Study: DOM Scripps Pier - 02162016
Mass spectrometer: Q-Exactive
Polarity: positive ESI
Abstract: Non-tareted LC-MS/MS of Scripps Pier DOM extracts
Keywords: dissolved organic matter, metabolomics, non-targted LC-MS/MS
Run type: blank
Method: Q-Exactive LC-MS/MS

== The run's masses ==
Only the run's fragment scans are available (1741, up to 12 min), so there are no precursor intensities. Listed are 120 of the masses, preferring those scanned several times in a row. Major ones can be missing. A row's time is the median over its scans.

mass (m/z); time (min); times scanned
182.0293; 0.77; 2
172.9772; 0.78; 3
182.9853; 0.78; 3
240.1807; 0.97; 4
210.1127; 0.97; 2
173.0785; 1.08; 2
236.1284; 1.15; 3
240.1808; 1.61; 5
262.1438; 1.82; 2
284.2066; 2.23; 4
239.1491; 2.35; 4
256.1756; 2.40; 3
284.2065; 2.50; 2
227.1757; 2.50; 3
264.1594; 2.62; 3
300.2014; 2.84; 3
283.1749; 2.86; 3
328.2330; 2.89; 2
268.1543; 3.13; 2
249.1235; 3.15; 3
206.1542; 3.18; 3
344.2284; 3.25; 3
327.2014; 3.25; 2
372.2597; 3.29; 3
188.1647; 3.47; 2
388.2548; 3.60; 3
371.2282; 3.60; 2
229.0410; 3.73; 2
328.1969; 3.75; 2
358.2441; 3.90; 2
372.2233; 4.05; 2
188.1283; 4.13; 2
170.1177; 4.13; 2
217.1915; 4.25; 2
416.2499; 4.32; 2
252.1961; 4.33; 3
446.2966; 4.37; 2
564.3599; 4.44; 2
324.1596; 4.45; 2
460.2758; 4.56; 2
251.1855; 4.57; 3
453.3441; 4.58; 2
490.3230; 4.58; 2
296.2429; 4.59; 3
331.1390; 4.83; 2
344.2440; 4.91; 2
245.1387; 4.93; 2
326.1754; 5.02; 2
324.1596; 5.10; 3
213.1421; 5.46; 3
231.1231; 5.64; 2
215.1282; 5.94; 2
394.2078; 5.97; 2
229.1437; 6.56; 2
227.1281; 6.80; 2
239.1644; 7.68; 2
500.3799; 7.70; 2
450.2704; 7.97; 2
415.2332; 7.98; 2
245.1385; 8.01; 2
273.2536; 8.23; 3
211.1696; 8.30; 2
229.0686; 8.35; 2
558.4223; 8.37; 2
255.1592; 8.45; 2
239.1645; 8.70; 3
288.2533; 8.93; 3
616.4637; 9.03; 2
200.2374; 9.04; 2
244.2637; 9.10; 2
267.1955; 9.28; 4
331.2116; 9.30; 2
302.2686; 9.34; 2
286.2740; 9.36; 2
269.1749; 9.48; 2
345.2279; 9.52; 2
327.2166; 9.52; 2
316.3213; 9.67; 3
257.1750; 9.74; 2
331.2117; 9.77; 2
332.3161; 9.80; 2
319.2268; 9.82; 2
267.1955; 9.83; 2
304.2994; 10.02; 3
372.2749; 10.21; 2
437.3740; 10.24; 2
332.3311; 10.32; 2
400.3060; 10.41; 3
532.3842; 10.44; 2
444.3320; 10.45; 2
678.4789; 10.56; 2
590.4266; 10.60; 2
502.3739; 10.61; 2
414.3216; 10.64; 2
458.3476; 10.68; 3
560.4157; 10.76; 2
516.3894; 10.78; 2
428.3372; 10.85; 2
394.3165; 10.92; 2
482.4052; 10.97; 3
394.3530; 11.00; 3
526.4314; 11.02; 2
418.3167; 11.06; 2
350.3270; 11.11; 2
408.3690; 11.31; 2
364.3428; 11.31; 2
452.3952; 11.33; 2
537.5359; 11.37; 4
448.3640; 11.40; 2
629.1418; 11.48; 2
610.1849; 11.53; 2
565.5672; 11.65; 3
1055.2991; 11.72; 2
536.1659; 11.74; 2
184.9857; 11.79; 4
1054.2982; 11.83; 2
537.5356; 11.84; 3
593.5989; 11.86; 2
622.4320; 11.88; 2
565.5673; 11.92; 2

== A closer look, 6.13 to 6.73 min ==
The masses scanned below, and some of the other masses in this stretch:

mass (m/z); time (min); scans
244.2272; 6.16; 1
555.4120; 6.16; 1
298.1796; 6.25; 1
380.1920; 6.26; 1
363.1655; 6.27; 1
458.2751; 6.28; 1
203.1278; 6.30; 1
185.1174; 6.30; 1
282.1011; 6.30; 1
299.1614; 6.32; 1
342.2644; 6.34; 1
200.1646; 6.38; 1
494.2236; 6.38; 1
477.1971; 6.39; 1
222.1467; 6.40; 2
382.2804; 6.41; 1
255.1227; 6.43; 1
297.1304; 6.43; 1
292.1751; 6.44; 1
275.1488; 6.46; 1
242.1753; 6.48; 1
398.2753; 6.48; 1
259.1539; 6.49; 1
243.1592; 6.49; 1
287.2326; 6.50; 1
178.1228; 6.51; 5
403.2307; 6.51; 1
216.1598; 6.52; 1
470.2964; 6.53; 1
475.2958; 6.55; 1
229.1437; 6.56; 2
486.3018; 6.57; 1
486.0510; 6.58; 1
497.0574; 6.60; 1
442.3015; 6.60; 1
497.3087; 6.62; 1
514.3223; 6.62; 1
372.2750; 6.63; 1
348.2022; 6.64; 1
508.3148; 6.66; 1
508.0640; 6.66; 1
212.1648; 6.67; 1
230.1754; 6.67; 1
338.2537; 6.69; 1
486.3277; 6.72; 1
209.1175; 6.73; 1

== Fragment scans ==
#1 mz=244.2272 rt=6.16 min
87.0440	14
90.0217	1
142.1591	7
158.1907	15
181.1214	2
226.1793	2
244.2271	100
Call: The ion is C14H30NO2+. (p = 1.00).
Fragment ions: 87.0440: C4H7O2+ | 142.1591: C9H20N+ | 158.1907: C10H24N+ (loss of C4H6O2) | 244.2271: C14H30NO2+ precursor

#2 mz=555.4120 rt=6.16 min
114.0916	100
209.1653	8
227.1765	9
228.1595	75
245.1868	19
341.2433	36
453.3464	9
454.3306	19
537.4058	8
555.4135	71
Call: C29H55N4O6+; most likely C29H54N4O6 as [M+H]+. No structure assigned. (p = 0.91).
Possible structures for C29H54N4O6 [M+H]+ (probability): 0.16 CCCCC(=O)NCCCCCC(=O)NCCCCCC(=O)NCCCCCC(=O)NCCCCCC(=O)O (in silico) | 0.84 none of these
Fragment ions: 114.0916: C6H12NO+ | 209.1653: C12H21N2O+ | 227.1765: C12H23N2O2+ | 228.1595: C12H22NO3+ | 245.1868: C12H25N2O3+ | 341.2433: C18H33N2O4+ | 555.4135: C29H55N4O6+ precursor

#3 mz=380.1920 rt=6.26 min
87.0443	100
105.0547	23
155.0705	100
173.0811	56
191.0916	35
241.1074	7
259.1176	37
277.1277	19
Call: Likely CC(O)CC(=O)OC(C)CC(=O)OC(C)CC(=O)OC(C)CC(=O)O (C16H26O9, [M+NH4]+). (p = 0.71). Likely class: Carboxylic acids and derivatives.
Possible structures for C16H26O9 [M+NH4]+ (probability): 0.71 CC(O)CC(=O)OC(C)CC(=O)OC(C)CC(=O)OC(C)CC(=O)O | 0.29 none of these
Fragment ions: 87.0443: C4H7O2+ | 105.0547: C4H9O3+ | 155.0705: C8H11O3+ | 173.0811: C8H13O4+ | 191.0916: C8H15O5+ | 259.1176: C12H19O6+ | 277.1277: C12H21O7+

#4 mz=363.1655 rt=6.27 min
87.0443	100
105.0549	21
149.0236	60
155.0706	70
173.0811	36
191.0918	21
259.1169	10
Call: Elutes with scan 3, and together they fit one molecule, C16H26O9, as [M+NH4]+ there and [M+H]+ here. The ion is then C16H27O9+.
Fragment ions: 87.0443: C4H7O2+ | 105.0549: C4H9O3+ | 149.0236: C8H5O3+ | 155.0706: C8H11O3+ | 173.0811: C8H13O4+ | 191.0918: C8H15O5+

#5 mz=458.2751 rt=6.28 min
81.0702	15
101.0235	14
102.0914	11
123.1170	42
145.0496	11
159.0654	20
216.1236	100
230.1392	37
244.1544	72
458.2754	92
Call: [M+H]+ of C23H39NO8; best candidate, uncertain: CCCOC(=O)CCC(=O)OC1CC(C)(C)N(CCOC(=O)CCC(=O)OC)C(C)(C)C1. (p = 0.62). Likely class: Carboxylic acids and derivatives.
Possible structures for C23H39NO8 [M+H]+ (probability): 0.62 CCCOC(=O)CCC(=O)OC1CC(C)(C)N(CCOC(=O)CCC(=O)OC)C(C)(C)C1 | 0.38 none of these
Fragment ions: 81.0702: C6H9+ | 101.0235: C4H5O3+ | 102.0914: C5H12NO+ | 123.1170: C9H15+ | 145.0496: C6H9O4+ | 159.0654: C7H11O4+ | 216.1236: C10H18NO4+ | 230.1392: C11H20NO4+ | 244.1544: C12H22NO4+ | 458.2754: C23H40NO8+ precursor

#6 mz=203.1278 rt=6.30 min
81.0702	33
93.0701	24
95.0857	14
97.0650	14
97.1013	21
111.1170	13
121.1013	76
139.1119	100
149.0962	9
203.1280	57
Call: Formula C10H18O4, ion [M+H]+. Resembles Sebacic acid (C(CCCCCC(=O)O)CCC(=O)O) but not peak for peak; possibly an isomer.
Fragment ions: 81.0702: C6H9+ | 93.0701: C7H9+ | 95.0857: C7H11+ | 97.0650: C6H9O+ | 97.1013: C7H13+ | 111.1170: C8H15+ (loss of C2H4O4) | 121.1013: C9H13+ | 139.1119: C9H15O+ (loss of CH2O2 + H2O) | 149.0962: C10H13O+ (loss of 3 H2O) | 203.1280: C10H19O4+ precursor

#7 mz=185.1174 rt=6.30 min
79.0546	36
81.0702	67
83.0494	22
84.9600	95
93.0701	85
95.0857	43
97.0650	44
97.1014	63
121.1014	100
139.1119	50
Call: Elutes with scan 6, and together they fit one molecule, C10H18O4, as [M+H]+ there and [M+H-H2O]+ here. The ion is then C10H17O3+.
Fragment ions: 79.0546: C6H7+ | 81.0702: C6H9+ | 83.0494: C5H7O+ | 93.0701: C7H9+ (loss of C3H8O3) | 95.0857: C7H11+ (loss of C3H6O3) | 97.0650: C6H9O+ (loss of C4H8O2) | 97.1014: C7H13+ (loss of C3H4O3) | 121.1014: C9H13+ (loss of CH2O2 + H2O) | 139.1119: C9H15O+ (loss of CH2O2)

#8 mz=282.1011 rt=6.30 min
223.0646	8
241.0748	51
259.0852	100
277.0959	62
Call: Reads as metal adduct ion. (p = 0.75)

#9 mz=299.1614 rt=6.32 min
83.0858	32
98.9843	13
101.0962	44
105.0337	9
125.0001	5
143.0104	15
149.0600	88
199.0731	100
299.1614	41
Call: [M+H]+ of C12H27O6P; best candidate, uncertain: Bis(2-butoxyethyl) hydrogen phosphate, CCCCOCCOP(=O)(O)OCCOCCCC. (p = 0.60). Likely class: Organic phosphoric acids and derivatives.
Possible structures for C12H27O6P [M+H]+ (probability): 0.60 Bis(2-butoxyethyl) hydrogen phosphate, CCCCOCCOP(=O)(O)OCCOCCCC | 0.40 none of these
Fragment ions: 83.0858: C6H11+ | 98.9843: H4O4P+ | 101.0962: C6H13O+ | 105.0337: C7H5O+ | 125.0001: C2H6O4P+ | 143.0104: C2H8O5P+ | 149.0600: C9H9O2+ | 199.0731: C6H16O5P+ | 299.1614: C12H28O6P+ precursor

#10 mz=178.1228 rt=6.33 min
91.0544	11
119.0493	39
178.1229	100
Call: The ion is C11H16NO+. (p = 1.00).
Fragment ions: 91.0544: C7H7+ (loss of C4H9NO) | 119.0493: C8H7O+ (loss of C3H9N) | 178.1229: C11H16NO+ precursor

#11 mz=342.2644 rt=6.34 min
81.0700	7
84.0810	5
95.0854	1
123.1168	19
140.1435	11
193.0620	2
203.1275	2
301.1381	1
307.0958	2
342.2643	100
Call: The ion is C19H36NO4+. (p = 1.00). Likely class: Fatty Acyls.
Fragment ions: 81.0700: C6H9+ | 84.0810: C5H10N+ | 95.0854: C7H11+ | 123.1168: C9H15+ | 140.1435: C9H18N+ | 203.1275: C10H19O4+ | 342.2643: C19H36NO4+ precursor

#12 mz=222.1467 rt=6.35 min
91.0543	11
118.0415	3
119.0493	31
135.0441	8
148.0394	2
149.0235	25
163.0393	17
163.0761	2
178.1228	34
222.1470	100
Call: Best ion formula, uncertain: C11H21NNaO2+.

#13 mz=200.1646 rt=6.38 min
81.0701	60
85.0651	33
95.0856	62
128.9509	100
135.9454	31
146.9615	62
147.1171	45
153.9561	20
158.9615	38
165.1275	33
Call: The ion is C11H22NO2+. Some main peaks are unassigned, so the spectrum may be mixed.

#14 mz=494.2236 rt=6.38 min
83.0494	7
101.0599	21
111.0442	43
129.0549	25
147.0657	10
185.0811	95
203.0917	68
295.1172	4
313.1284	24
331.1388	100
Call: [M+NH4]+ of C21H32O12; best candidate, uncertain: O=C(O)CCCCC(=O)OCC(COC(=O)CCCCC(=O)O)OC(=O)CCCCC(=O)O. (p = 0.70).
Possible structures for C21H32O12 [M+NH4]+ (probability): 0.70 O=C(O)CCCCC(=O)OCC(COC(=O)CCCCC(=O)O)OC(=O)CCCCC(=O)O | 0.30 none of these
Fragment ions: 83.0494: C5H7O+ | 101.0599: C5H9O2+ | 111.0442: C6H7O2+ | 129.0549: C6H9O3+ | 147.0657: C6H11O4+ | 185.0811: C9H13O4+ | 203.0917: C9H15O5+ | 313.1284: C15H21O7+ | 331.1388: C15H23O8+

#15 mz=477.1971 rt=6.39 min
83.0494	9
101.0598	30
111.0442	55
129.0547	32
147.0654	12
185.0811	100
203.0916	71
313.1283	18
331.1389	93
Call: Appears at about the same time as scan 14, and together they fit one molecule, C21H32O12, as [M+NH4]+ there and [M+H]+ here. The ion is then C21H33O12+.
Fragment ions: 83.0494: C5H7O+ | 101.0598: C5H9O2+ | 111.0442: C6H7O2+ | 129.0547: C6H9O3+ | 147.0654: C6H11O4+ | 185.0811: C9H13O4+ | 203.0916: C9H15O5+ | 313.1283: C15H21O7+ | 331.1389: C15H23O8+

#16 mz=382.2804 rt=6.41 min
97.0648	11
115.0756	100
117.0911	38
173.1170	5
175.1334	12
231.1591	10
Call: C18H40NO7+; most likely C18H36O7 as [M+NH4]+. No structure assigned. (p = 0.98). Likely class: Organooxygen compounds.
Possible structures for C18H36O7 [M+NH4]+ (probability): 0.07 CC(O)COC(C)COC(C)COC(C)COC(C)COCC1CO1 (in silico) | 0.04 CC(O)COC(C)COCC(C)OCC(C)OCC1COC(C)(C)O1 | 0.03 CC(=O)COCC(C)OCC(C)OCC(C)OCC(C)OCC(C)O (in silico) | 0.86 none of these
Fragment ions: 97.0648: C6H9O+ | 115.0756: C6H11O2+ | 117.0911: C6H13O2+ | 173.1170: C9H17O3+ | 175.1334: C9H19O3+

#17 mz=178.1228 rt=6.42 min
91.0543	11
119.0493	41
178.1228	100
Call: The ion is C11H16NO+. (p = 1.00).
Fragment ions: 91.0543: C7H7+ (loss of C4H9NO) | 119.0493: C8H7O+ (loss of C3H9N) | 178.1228: C11H16NO+ precursor

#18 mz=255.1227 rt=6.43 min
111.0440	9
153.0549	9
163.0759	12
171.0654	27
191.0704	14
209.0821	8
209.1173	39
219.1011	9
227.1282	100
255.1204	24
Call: Best ion formula, uncertain: C13H19O5+. (p = 0.86).
Fragment ions: 111.0440: C6H7O2+ | 153.0549: C8H9O3+ | 163.0759: C10H11O2+ (loss of C3H8O3) | 171.0654: C8H11O4+ (loss of C5H8O) | 191.0704: C11H11O3+ | 209.0821: C11H13O4+ (loss of C2H6O) | 209.1173: C12H17O3+ (loss of CH2O2) | 219.1011: C13H15O3+ (loss of 2 H2O) | 227.1282: C12H19O4+ (loss of CO) | 255.1204: C13H19O5+ precursor

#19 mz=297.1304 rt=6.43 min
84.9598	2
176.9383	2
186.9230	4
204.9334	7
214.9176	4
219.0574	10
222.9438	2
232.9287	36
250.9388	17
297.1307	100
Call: The ion is C13H22NaO6+. Another ion of the same compound would help confirm this.

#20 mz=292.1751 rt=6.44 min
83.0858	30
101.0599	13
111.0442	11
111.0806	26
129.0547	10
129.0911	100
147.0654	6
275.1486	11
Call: The ion is C13H26NO6+. (p = 0.99).
Fragment ions: 83.0858: C6H11+ | 101.0599: C5H9O2+ | 111.0442: C6H7O2+ | 111.0806: C7H11O+ | 129.0547: C6H9O3+ | 129.0911: C7H13O2+ | 147.0654: C6H11O4+ | 275.1486: C13H23O6+ (loss of NH3)

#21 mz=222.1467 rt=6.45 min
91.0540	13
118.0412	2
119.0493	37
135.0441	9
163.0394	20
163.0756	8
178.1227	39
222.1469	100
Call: Best ion formula, uncertain: C11H21NNaO2+.

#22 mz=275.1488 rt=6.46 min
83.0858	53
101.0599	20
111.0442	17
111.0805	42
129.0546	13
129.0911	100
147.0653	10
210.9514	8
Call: C13H23O6+; most likely C13H22O6 as [M+H]+. No structure assigned. (p = 0.95).
Fragment ions: 83.0858: C6H11+ | 101.0599: C5H9O2+ | 111.0442: C6H7O2+ | 111.0805: C7H11O+ | 129.0546: C6H9O3+ | 129.0911: C7H13O2+ | 147.0653: C6H11O4+

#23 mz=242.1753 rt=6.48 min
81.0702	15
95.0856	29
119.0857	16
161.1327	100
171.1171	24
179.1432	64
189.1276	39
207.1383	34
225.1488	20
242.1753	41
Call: The ion is C13H24NO3+. (p = 0.99).
Fragment ions: 81.0702: C6H9+ | 95.0856: C7H11+ | 119.0857: C9H11+ | 161.1327: C12H17+ | 171.1171: C13H15+ | 179.1432: C12H19O+ (loss of CH5NO2) | 189.1276: C13H17O+ (loss of 2 H2O + NH3) | 207.1383: C13H19O2+ (loss of H2O + NH3) | 225.1488: C13H21O3+ (loss of NH3) | 242.1753: C13H24NO3+ precursor

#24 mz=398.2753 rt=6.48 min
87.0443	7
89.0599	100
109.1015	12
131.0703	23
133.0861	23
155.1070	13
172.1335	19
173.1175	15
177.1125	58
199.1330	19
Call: C18H40NO8+; most likely C18H36O8 as [M+NH4]+. No structure assigned. (p = 0.94).
Fragment ions: 87.0443: C4H7O2+ | 89.0599: C4H9O2+ | 109.1015: C8H13+ | 131.0703: C6H11O3+ | 133.0861: C6H13O3+ | 155.1070: C9H15O2+ | 172.1335: C9H18NO2+ | 173.1175: C9H17O3+ | 177.1125: C8H17O4+ | 199.1330: C11H19O3+

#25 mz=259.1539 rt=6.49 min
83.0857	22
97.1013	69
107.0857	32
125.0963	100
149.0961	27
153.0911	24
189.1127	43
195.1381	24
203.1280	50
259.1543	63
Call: The ion is C13H23O5+. (p = 1.00).
Fragment ions: 83.0857: C6H11+ | 97.1013: C7H13+ | 107.0857: C8H11+ | 125.0963: C8H13O+ | 149.0961: C10H13O+ | 153.0911: C9H13O2+ | 189.1127: C9H17O4+ (loss of C4H6O) | 195.1381: C12H19O2+ (loss of CH2O2 + H2O) | 203.1280: C10H19O4+ (loss of C3H4O) | 259.1543: C13H23O5+ precursor

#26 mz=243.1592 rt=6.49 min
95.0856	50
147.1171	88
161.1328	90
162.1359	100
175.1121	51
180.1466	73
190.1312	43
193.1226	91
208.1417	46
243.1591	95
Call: The ion is C13H23O4+. (p = 0.99). Likely class: Fatty Acyls.
Fragment ions: 95.0856: C7H11+ | 147.1171: C11H15+ | 161.1328: C12H17+ | 175.1121: C12H15O+ | 193.1226: C12H17O2+ | 243.1591: C13H23O4+ precursor

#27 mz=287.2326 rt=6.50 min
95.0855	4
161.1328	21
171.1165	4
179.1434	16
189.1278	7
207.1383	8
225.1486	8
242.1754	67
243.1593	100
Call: Precursor loses C2H7N to 242.1754.

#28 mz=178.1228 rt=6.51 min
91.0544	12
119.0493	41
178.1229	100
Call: The ion is C11H16NO+. (p = 1.00).
Fragment ions: 91.0544: C7H7+ (loss of C4H9NO) | 119.0493: C8H7O+ (loss of C3H9N) | 178.1229: C11H16NO+ precursor

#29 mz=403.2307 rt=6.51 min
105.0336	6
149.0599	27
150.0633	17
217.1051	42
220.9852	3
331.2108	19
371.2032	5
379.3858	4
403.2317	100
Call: Elutes with scan 24, and together they fit one molecule, C18H36O8, as [M+NH4]+ there and [M+Na]+ here. That would make the ion C18H36NaO8+.
Fragment ions: 105.0336: C7H5O+ | 149.0599: C9H9O2+ | 217.1051: C8H18NaO5+ | 371.2032: C17H32NaO7+ (loss of CH4O) | 403.2317: C18H36NaO8+ precursor

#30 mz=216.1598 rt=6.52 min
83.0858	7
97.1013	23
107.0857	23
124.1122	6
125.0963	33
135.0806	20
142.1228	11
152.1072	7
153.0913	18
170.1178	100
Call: C11H22NO3+; most likely C11H21NO3 as [M+H]+. No structure assigned. (p = 0.97). Likely class: Fatty Acyls.
Possible structures for C11H21NO3 [M+H]+ (probability): 0.24 ethyl 9-amino-9-oxononanoate, CCOC(=O)CCCCCCCC(N)=O | 0.76 none of these
Fragment ions: 83.0858: C6H11+ | 97.1013: C7H13+ | 107.0857: C8H11+ | 124.1122: C8H14N+ (loss of C3H8O3) | 125.0963: C8H13O+ (loss of C3H9NO2) | 135.0806: C9H11O+ | 142.1228: C8H16NO+ (loss of C3H6O2) | 152.1072: C9H14NO+ | 153.0913: C9H13O2+ | 170.1178: C9H16NO2+ (loss of C2H6O)

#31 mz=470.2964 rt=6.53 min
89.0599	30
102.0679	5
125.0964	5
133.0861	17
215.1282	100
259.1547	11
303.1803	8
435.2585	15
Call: C21H44NO10+; most likely C21H40O10 as [M+NH4]+. No structure assigned. (p = 0.96).
Possible structures for C21H40O10 [M+NH4]+ (probability): 0.21 O=C(O)CCCCCCCC(=O)OCCOCCOCCOCCOCCOCCO (in silico) | 0.79 none of these
Fragment ions: 89.0599: C4H9O2+ | 125.0964: C8H13O+ | 133.0861: C6H13O3+ | 215.1282: C11H19O4+ | 435.2585: C21H39O9+ (loss of H2O + NH3)

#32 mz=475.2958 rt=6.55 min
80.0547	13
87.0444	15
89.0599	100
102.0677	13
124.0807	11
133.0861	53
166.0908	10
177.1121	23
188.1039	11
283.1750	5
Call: Low-mass fragments fit 133.0861 C6H13O3+, 89.0599 C4H9O2+, 87.0444 C4H7O2+. Commonly read as 133.0861 (polyethylene glycol unit), 89.0599 (polyethylene glycol unit), though other structures fit.

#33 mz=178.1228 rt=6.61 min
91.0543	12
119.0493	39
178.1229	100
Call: The ion is C11H16NO+. (p = 1.00).
Possible structures for C11H16NO [M]+ (probability): 0.28 trimethyl(phenacyl)azanium, C[N+](C)(C)CC(=O)c1ccccc1 | 0.18 (2-formylphenyl)methyl-trimethylazanium, C[N+](C)(C)Cc1ccccc1C=O | 0.13 [(E)-2-(4-hydroxyphenyl)ethenyl]-trimethylazanium, C[N+](C)(C)C=Cc1ccc(O)cc1 | 0.05 trimethyl-(4-methylbenzoyl)azanium, Cc1ccc(C(=O)[N+](C)(C)C)cc1 | 0.36 none of these
Fragment ions: 91.0543: C7H7+ (loss of C4H9NO) | 119.0493: C8H7O+ (loss of C3H9N) | 178.1229: C11H16NO+ precursor

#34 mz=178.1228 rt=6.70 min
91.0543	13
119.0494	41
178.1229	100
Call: The ion is C11H16NO+. (p = 1.00).
Possible structures for C11H16NO [M]+ (probability): 0.28 trimethyl(phenacyl)azanium, C[N+](C)(C)CC(=O)c1ccccc1 | 0.18 (2-formylphenyl)methyl-trimethylazanium, C[N+](C)(C)Cc1ccccc1C=O | 0.13 [(E)-2-(4-hydroxyphenyl)ethenyl]-trimethylazanium, C[N+](C)(C)C=Cc1ccc(O)cc1 | 0.05 trimethyl-(4-methylbenzoyl)azanium, Cc1ccc(C(=O)[N+](C)(C)C)cc1 | 0.36 none of these
Fragment ions: 91.0543: C7H7+ (loss of C4H9NO) | 119.0494: C8H7O+ (loss of C3H9N) | 178.1229: C11H16NO+ precursor

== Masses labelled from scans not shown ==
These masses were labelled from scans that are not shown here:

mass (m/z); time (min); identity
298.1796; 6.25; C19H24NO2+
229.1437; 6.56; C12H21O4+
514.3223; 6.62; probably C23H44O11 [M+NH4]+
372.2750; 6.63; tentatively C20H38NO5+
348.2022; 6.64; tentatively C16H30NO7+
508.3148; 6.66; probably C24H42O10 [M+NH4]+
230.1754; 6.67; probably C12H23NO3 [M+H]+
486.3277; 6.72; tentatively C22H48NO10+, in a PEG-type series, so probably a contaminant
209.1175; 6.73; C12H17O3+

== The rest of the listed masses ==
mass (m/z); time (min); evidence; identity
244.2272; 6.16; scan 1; C14H30NO2+
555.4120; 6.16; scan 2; probably C29H54N4O6 [M+H]+
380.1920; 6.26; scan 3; likely CC(O)CC(=O)OC(C)CC(=O)OC(C)CC(=O)OC(C)CC(=O)O, C16H26O9 [M+NH4]+
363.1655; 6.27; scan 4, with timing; probably [M+H]+ of the molecule that gives 380.1920 (C16H26O9)
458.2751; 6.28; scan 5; tentatively CCCOC(=O)CCC(=O)OC1CC(C)(C)N(CCOC(=O)CCC(=O)OC)C(C)(C)C1, C23H39NO8 [M+H]+, usually a lab contaminant
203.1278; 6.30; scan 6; tentatively Sebacic acid or an isomer, C10H18O4 [M+H]+
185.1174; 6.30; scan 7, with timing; probably [M+H-H2O]+ of the molecule that gives 203.1278 (tentatively Sebacic acid or an isomer)
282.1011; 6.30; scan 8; probably a metal adduct ion
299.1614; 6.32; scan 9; tentatively Bis(2-butoxyethyl) hydrogen phosphate, C12H27O6P [M+H]+, usually a lab contaminant
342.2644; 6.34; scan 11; C19H36NO4+
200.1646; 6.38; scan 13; probably C11H22NO2+ (the spectrum may be mixed)
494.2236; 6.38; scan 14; tentatively O=C(O)CCCCC(=O)OCC(COC(=O)CCCCC(=O)O)OC(=O)CCCCC(=O)O, C21H32O12 [M+NH4]+, usually a lab contaminant
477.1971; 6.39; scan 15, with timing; probably [M+H]+ of the molecule that gives 494.2236 (C21H32O12), usually a lab contaminant
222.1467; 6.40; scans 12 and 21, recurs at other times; tentatively C11H21NNaO2+ (perhaps background, or a peak's tail)
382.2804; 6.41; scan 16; probably C18H36O7 [M+NH4]+
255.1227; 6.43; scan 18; tentatively C13H19O5+
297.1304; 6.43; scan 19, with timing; probably [M+Na]+ of the molecule that gives 275.1488 (C13H22O6)
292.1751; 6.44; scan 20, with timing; probably [M+NH4]+ of the molecule that gives 275.1488 (C13H22O6)
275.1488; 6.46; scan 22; probably C13H22O6 [M+H]+
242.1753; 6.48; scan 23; C13H24NO3+
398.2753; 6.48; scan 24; probably C18H36O8 [M+NH4]+, in a PEG-type series, so probably a contaminant
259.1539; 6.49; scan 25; C13H23O5+
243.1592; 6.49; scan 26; C13H23O4+
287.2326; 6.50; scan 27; unknown
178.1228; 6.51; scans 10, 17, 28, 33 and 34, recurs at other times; C11H16NO+ (perhaps background, or a peak's tail)
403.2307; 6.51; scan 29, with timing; probably [M+Na]+ of the molecule that gives 398.2753 (C18H36O8), in a PEG-type series, so probably a contaminant
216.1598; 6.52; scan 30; probably C11H21NO3 [M+H]+
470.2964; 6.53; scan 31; probably C21H40O10 [M+NH4]+
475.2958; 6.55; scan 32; unknown
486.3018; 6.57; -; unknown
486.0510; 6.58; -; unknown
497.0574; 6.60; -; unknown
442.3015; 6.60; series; likely an ethoxylated polymer, one of a series 44.026 Da apart in neutral mass
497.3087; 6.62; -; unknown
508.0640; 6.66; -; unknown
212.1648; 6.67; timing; probably [M+H-H2O]+ of the molecule that gives 230.1754 (C12H23NO3)
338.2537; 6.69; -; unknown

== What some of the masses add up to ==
- At 6.26 min, 2 masses probably come from one molecule, likely CC(O)CC(=O)OC(C)CC(=O)OC(C)CC(=O)OC(C)CC(=O)O (C16H26O9): 380.1920 [M+NH4]+ and 363.1655 [M+H]+.
- At 6.30 min, 2 masses probably come from one molecule, tentatively Sebacic acid or an isomer (C10H18O4): 203.1278 [M+H]+ and 185.1174 [M+H-H2O]+.
- At 6.38 min, 2 masses probably come from one molecule, tentatively O=C(O)CCCCC(=O)OCC(COC(=O)CCCCC(=O)O)OC(=O)CCCCC(=O)O (C21H32O12), usually a lab contaminant: 494.2236 [M+NH4]+ and 477.1971 [M+H]+.
- At 6.46 min, 3 masses probably come from one molecule, C13H22O6: 275.1488 [M+H]+, 297.1304 [M+Na]+ and 292.1751 [M+NH4]+.
- At 6.48 min, 2 masses probably come from one molecule, C18H36O8, in a PEG-type series, so probably a contaminant: 398.2753 [M+NH4]+ and 403.2307 [M+Na]+.
- At 6.67 min, 2 masses probably come from one molecule, C12H23NO3: 230.1754 [M+H]+ and 212.1648 [M+H-H2O]+.